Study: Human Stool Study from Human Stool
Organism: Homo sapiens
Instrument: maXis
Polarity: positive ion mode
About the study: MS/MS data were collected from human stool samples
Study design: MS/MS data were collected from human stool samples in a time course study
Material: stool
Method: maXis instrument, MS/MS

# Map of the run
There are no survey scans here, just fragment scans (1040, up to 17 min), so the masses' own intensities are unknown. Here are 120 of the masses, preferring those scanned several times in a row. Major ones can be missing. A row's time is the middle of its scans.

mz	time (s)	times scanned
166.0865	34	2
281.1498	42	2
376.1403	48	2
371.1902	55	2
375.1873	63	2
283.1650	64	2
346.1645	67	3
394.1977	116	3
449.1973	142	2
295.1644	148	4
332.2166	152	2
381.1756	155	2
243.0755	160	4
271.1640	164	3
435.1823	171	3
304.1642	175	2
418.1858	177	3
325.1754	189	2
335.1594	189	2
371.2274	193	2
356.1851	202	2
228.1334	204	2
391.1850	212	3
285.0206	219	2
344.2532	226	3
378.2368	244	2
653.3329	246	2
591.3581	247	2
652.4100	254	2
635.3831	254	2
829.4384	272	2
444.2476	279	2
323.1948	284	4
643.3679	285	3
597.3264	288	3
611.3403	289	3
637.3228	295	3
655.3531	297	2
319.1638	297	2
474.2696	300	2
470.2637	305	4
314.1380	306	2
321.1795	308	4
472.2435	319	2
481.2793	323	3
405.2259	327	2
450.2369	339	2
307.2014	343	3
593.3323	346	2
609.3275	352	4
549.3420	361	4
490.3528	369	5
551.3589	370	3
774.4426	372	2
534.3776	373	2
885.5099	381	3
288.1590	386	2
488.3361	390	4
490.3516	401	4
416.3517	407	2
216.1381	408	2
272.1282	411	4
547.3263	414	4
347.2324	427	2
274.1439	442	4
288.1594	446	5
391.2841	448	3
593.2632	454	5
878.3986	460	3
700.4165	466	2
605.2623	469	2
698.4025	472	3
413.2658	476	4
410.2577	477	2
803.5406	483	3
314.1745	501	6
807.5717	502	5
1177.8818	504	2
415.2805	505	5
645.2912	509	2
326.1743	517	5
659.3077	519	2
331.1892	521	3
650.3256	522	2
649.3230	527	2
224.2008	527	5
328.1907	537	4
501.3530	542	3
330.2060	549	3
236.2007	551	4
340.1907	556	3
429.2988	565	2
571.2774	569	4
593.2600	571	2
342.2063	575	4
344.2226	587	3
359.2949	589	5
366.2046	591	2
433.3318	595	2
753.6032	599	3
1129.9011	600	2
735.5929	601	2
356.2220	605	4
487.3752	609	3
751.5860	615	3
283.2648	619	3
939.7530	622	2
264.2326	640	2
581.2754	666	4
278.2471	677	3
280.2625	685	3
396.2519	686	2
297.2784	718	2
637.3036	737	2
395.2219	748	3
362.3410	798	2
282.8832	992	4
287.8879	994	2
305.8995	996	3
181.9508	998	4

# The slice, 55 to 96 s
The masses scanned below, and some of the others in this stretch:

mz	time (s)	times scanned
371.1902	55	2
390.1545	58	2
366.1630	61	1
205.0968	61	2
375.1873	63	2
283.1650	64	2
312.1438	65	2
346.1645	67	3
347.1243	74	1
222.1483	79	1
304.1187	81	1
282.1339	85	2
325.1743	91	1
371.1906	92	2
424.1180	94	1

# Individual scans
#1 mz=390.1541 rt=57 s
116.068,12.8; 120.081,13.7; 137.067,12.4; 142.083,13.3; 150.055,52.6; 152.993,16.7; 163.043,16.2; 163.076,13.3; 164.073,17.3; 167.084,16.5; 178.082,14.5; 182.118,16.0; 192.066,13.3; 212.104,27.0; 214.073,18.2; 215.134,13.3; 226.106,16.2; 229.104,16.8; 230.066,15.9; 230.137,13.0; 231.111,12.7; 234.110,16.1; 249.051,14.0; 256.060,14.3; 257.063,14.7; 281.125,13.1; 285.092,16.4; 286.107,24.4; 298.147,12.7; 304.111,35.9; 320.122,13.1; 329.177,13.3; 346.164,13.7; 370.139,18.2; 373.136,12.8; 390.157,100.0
Tentative composition C20H24NO7+.

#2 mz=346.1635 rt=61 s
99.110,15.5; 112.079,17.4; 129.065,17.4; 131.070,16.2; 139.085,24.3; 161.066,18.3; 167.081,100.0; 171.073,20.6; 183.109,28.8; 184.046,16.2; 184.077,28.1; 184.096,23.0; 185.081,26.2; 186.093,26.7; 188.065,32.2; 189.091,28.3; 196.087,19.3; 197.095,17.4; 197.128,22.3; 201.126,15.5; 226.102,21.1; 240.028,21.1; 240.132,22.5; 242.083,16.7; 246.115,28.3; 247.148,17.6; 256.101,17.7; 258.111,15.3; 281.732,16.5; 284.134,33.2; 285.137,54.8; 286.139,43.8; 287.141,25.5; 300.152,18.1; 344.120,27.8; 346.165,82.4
Tentative composition C19H24NO5+. This scan alone may not settle the call. Much of the strong signal is not assigned to this ion.

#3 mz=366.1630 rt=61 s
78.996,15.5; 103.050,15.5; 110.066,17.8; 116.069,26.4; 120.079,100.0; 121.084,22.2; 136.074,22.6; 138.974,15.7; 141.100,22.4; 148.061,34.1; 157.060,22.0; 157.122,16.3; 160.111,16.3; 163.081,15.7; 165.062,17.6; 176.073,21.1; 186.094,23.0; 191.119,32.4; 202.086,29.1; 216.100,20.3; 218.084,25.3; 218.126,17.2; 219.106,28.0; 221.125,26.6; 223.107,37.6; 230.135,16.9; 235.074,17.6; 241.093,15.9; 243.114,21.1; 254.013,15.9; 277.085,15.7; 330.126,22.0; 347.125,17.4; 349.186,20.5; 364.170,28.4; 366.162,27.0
Tentative composition C17H24N3O6+. The call may need more than this one scan. Confidence 0.56.
Peaks:
366.162 = C17H24N3O6+ (precursor)
243.114 = C14H15N2O2+
241.093 = C11H15NO5+•
223.107 = C11H15N2O3+
218.084 = C15H10N2+•
216.100 = C13H14NO2+
202.086 = C12H12NO2+
191.119 = C11H15N2O+
160.111 = C11H14N+
157.122 = C9H17O2+
157.060 = C6H9N2O3+
148.061 = C5H10NO4+
136.074 = C8H10NO+
116.069 = C5H10NO2+
103.050 = C3H7N2O2+
Ranked candidates for C17H23N3O6 [M+H]+:
CC(N)C(=O)NC(CCC(=O)NC(Cc1ccccc1)C(=O)O)C(=O)O (in silico), p=12%
not listed, p=88%

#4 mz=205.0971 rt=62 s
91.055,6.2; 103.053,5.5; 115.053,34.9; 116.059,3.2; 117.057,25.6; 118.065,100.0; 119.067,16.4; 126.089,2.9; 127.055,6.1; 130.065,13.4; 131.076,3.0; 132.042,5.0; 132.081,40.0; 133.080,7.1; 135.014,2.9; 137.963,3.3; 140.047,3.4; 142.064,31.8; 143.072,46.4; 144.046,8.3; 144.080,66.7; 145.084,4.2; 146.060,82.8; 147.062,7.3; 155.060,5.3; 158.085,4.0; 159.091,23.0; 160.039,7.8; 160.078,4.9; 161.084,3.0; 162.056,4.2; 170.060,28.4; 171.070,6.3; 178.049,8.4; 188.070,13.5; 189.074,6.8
Tryptophan, C11H12N2O2, [M+H]+, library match (level 2). SMILES NC(Cc1c[nH]c2ccccc12)C(=O)O.
Peaks:
188.070 = C11H10NO2+
170.060 = C11H8NO+
159.091 = C10H11N2+ tryptophan immonium
146.060 = C9H8NO+
144.080 = C10H10N+
143.072 = C10H9N+•
142.064 = C10H8N+
132.081 = C9H10N+ (piece *Cc1c[nH]c2ccccc12)
130.065 = C9H8N+ indolylmethyl (quinolinium)
127.055 = C10H7+
118.065 = C8H8N+ (piece *c1c[nH]c2ccccc12)
117.057 = C8H7N+•
115.053 = C9H7+
91.055 = C7H7+

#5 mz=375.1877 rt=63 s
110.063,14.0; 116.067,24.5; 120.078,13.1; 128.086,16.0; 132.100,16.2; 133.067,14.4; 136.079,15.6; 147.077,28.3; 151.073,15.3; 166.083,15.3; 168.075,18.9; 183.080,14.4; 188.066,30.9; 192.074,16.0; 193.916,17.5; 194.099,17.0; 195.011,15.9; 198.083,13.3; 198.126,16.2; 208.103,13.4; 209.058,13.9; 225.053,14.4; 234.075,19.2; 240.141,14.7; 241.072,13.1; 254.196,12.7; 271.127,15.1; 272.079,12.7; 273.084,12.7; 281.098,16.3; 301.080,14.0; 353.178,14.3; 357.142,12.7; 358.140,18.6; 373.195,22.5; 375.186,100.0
Tentative composition C15H27N4O7+. The call may need more than this one scan.

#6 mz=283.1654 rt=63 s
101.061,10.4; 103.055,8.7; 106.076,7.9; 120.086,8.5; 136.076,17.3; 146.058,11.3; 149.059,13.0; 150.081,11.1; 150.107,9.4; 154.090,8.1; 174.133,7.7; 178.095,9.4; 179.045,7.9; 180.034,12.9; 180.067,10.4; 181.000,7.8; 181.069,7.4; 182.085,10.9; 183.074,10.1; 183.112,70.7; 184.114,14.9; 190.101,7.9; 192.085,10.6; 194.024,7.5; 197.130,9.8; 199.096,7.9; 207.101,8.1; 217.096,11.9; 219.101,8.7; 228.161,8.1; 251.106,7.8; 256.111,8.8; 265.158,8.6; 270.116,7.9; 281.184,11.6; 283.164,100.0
Formula candidates: C14H23N2O4+ 0.55. The first would be C14H22N2O4 as [M+H]+. Under C14H23N2O4+: fragments: 219.101 C13H15O3+, 217.096 C12H13N2O2+, 207.101 C12H15O3+, 199.096 C10H15O4+, 183.112 C9H15N2O2+, 149.059 C9H9O2+, 136.076 C8H10NO+, 103.055 C8H7+.

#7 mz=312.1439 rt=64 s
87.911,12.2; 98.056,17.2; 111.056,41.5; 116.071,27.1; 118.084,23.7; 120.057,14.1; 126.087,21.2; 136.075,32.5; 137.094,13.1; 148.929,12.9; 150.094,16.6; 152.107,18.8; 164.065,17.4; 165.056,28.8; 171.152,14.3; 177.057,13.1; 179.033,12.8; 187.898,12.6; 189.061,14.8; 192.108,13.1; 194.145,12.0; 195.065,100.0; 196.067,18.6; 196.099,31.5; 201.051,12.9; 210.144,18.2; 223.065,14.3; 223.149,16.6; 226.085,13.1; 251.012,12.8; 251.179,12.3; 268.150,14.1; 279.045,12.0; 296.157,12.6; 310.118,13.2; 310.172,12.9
Low-mass fragments fit 116.071 C5H10NO2+, 111.056 C5H7N2O+.

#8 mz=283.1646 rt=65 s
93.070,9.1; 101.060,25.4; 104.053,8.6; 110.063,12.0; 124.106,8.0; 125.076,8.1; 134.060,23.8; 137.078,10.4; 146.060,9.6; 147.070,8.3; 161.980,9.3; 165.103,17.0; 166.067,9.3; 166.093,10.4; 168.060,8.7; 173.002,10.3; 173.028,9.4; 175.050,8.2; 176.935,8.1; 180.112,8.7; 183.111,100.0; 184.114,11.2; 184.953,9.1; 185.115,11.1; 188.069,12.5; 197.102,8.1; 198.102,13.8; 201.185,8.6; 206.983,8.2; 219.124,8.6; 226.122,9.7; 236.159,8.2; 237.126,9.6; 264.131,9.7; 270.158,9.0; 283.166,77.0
Low-mass fragments fit 101.060 C5H9O2+, 93.070 C7H9+. Formula candidates: C14H23N2O4+ 0.22.

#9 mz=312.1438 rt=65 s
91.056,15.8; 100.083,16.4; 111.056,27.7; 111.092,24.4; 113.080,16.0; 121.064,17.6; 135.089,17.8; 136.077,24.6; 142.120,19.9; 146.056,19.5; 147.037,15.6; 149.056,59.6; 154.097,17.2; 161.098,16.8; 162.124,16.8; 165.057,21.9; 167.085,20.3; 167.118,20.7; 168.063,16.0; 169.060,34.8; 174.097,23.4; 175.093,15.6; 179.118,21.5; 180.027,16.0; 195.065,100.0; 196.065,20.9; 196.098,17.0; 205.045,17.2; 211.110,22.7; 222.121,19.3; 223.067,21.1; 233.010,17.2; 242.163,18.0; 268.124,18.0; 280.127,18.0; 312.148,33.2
Low-mass fragments fit 111.092 C6H11N2+, 111.056 C5H7N2O+.

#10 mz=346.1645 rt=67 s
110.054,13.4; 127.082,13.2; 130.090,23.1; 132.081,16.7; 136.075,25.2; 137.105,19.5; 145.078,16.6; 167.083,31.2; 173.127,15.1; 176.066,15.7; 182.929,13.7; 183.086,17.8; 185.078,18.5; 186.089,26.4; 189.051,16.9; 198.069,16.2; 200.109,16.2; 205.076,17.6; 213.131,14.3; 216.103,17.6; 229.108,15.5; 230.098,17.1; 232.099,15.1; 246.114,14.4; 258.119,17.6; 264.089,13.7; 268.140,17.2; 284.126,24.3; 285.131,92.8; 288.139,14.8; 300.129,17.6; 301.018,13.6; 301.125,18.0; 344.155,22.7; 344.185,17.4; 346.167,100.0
Tentative composition C19H24NO5+. This scan alone may not settle the call. Much of the strong signal is not assigned to this ion.

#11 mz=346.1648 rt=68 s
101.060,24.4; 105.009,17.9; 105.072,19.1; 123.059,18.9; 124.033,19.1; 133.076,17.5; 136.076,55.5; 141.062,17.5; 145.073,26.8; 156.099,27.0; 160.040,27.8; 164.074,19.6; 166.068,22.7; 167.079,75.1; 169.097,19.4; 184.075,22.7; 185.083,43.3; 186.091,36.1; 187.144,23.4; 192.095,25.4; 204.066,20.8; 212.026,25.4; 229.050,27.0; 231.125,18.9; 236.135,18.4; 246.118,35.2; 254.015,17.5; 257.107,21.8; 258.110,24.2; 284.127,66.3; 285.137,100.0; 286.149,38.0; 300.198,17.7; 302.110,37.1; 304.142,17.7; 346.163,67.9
Likely formula C19H23NO5 ([M+H]+, ion C19H24NO5+).

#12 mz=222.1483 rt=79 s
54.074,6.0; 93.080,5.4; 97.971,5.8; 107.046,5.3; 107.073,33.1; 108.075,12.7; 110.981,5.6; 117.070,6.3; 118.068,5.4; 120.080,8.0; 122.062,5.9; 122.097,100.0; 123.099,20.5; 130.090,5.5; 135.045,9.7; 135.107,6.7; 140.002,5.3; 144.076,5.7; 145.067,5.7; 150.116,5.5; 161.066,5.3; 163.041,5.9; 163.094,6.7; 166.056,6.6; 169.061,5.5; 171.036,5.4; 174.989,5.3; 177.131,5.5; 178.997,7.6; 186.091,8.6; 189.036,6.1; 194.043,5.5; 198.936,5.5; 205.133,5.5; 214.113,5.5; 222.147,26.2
Composition C13H20NO2+; not identified further. Confidence 0.97.
Peaks:
222.147 = C13H20NO2+ (precursor)
135.045 = C8H7O2+
122.097 = C8H12N+
120.080 = C8H10N+
117.070 = C9H9+
107.073 = C7H9N+•

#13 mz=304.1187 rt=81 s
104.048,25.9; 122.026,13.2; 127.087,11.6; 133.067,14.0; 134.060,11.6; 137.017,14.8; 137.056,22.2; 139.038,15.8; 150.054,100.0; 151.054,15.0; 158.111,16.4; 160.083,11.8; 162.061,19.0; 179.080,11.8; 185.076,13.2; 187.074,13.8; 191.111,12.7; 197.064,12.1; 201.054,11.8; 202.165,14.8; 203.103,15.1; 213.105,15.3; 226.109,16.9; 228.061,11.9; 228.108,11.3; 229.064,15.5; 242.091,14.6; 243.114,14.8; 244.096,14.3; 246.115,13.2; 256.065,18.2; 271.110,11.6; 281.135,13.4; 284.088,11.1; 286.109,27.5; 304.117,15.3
Precursor loses H2O to 286.109. Low-mass fragments fit 127.087 C6H11N2O+.

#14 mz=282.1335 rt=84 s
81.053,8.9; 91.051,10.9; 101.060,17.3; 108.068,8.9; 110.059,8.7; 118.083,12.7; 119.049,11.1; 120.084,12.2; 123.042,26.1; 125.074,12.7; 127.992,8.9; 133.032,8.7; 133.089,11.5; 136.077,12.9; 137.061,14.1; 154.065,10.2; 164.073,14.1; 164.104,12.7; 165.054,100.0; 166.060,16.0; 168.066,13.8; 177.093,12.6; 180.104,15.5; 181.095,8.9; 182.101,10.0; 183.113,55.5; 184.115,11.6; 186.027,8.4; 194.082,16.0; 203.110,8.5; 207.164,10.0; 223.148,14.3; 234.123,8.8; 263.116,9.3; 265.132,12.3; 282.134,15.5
Likely formula C14H19NO5 ([M+H]+, ion C14H20NO5+).

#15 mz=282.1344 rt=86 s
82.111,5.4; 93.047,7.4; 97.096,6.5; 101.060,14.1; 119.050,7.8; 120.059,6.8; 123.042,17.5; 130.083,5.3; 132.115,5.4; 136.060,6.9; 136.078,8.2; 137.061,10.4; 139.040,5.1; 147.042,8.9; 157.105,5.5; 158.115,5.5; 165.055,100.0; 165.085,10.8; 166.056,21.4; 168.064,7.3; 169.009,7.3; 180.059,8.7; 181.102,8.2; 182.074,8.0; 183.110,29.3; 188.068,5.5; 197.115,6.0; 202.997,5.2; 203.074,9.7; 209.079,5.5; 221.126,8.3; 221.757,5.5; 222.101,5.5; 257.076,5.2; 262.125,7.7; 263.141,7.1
Tentative composition C14H20NO5+. Confidence 0.81.
Peaks:
209.079 = C11H13O4+
168.064 = C8H10NO3+
165.055 = C9H9O3+
139.040 = C7H7O3+
137.061 = C8H9O2+
136.060 = C4H10NO4+
101.060 = C5H9O2+

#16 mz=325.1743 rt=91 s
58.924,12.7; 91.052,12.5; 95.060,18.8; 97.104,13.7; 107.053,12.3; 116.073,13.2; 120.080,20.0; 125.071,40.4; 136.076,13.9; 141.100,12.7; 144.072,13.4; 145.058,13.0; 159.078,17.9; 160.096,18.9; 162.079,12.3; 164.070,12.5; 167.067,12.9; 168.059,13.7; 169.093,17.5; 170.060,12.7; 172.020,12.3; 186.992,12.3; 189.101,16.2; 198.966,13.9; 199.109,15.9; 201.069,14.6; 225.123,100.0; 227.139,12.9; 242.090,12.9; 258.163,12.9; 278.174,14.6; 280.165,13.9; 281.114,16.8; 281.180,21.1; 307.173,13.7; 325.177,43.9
Low-mass fragments fit 136.076 C8H10NO+, 120.080 C8H10N+, 95.060 C5H7N2+.

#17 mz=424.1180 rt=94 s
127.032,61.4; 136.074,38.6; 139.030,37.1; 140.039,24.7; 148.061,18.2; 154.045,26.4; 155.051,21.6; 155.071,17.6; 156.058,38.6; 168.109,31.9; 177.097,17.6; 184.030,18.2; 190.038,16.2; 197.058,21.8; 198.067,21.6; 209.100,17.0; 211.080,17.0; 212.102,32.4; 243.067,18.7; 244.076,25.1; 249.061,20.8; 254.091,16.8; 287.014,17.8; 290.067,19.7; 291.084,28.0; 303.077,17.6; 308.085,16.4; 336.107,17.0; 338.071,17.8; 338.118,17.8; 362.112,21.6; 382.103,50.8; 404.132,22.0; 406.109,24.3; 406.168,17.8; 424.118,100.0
Precursor loses H2O to 406.109, C3H2O3 to 338.118. Low-mass fragments fit 155.071 C8H11O3+.

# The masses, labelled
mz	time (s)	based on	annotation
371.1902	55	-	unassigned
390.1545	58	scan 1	tentatively C20H24NO7+
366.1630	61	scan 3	tentatively C17H24N3O6+
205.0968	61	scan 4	putatively Tryptophan, C11H12N2O2 [M+H]+
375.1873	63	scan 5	tentatively C15H27N4O7+
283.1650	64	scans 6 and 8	unassigned
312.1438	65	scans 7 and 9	unassigned
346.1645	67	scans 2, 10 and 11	probably C19H23NO5 [M+H]+
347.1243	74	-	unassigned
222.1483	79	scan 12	C13H20NO2+
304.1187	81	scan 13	unassigned
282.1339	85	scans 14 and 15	probably C14H19NO5 [M+H]+
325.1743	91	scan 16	unassigned
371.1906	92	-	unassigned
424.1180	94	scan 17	unassigned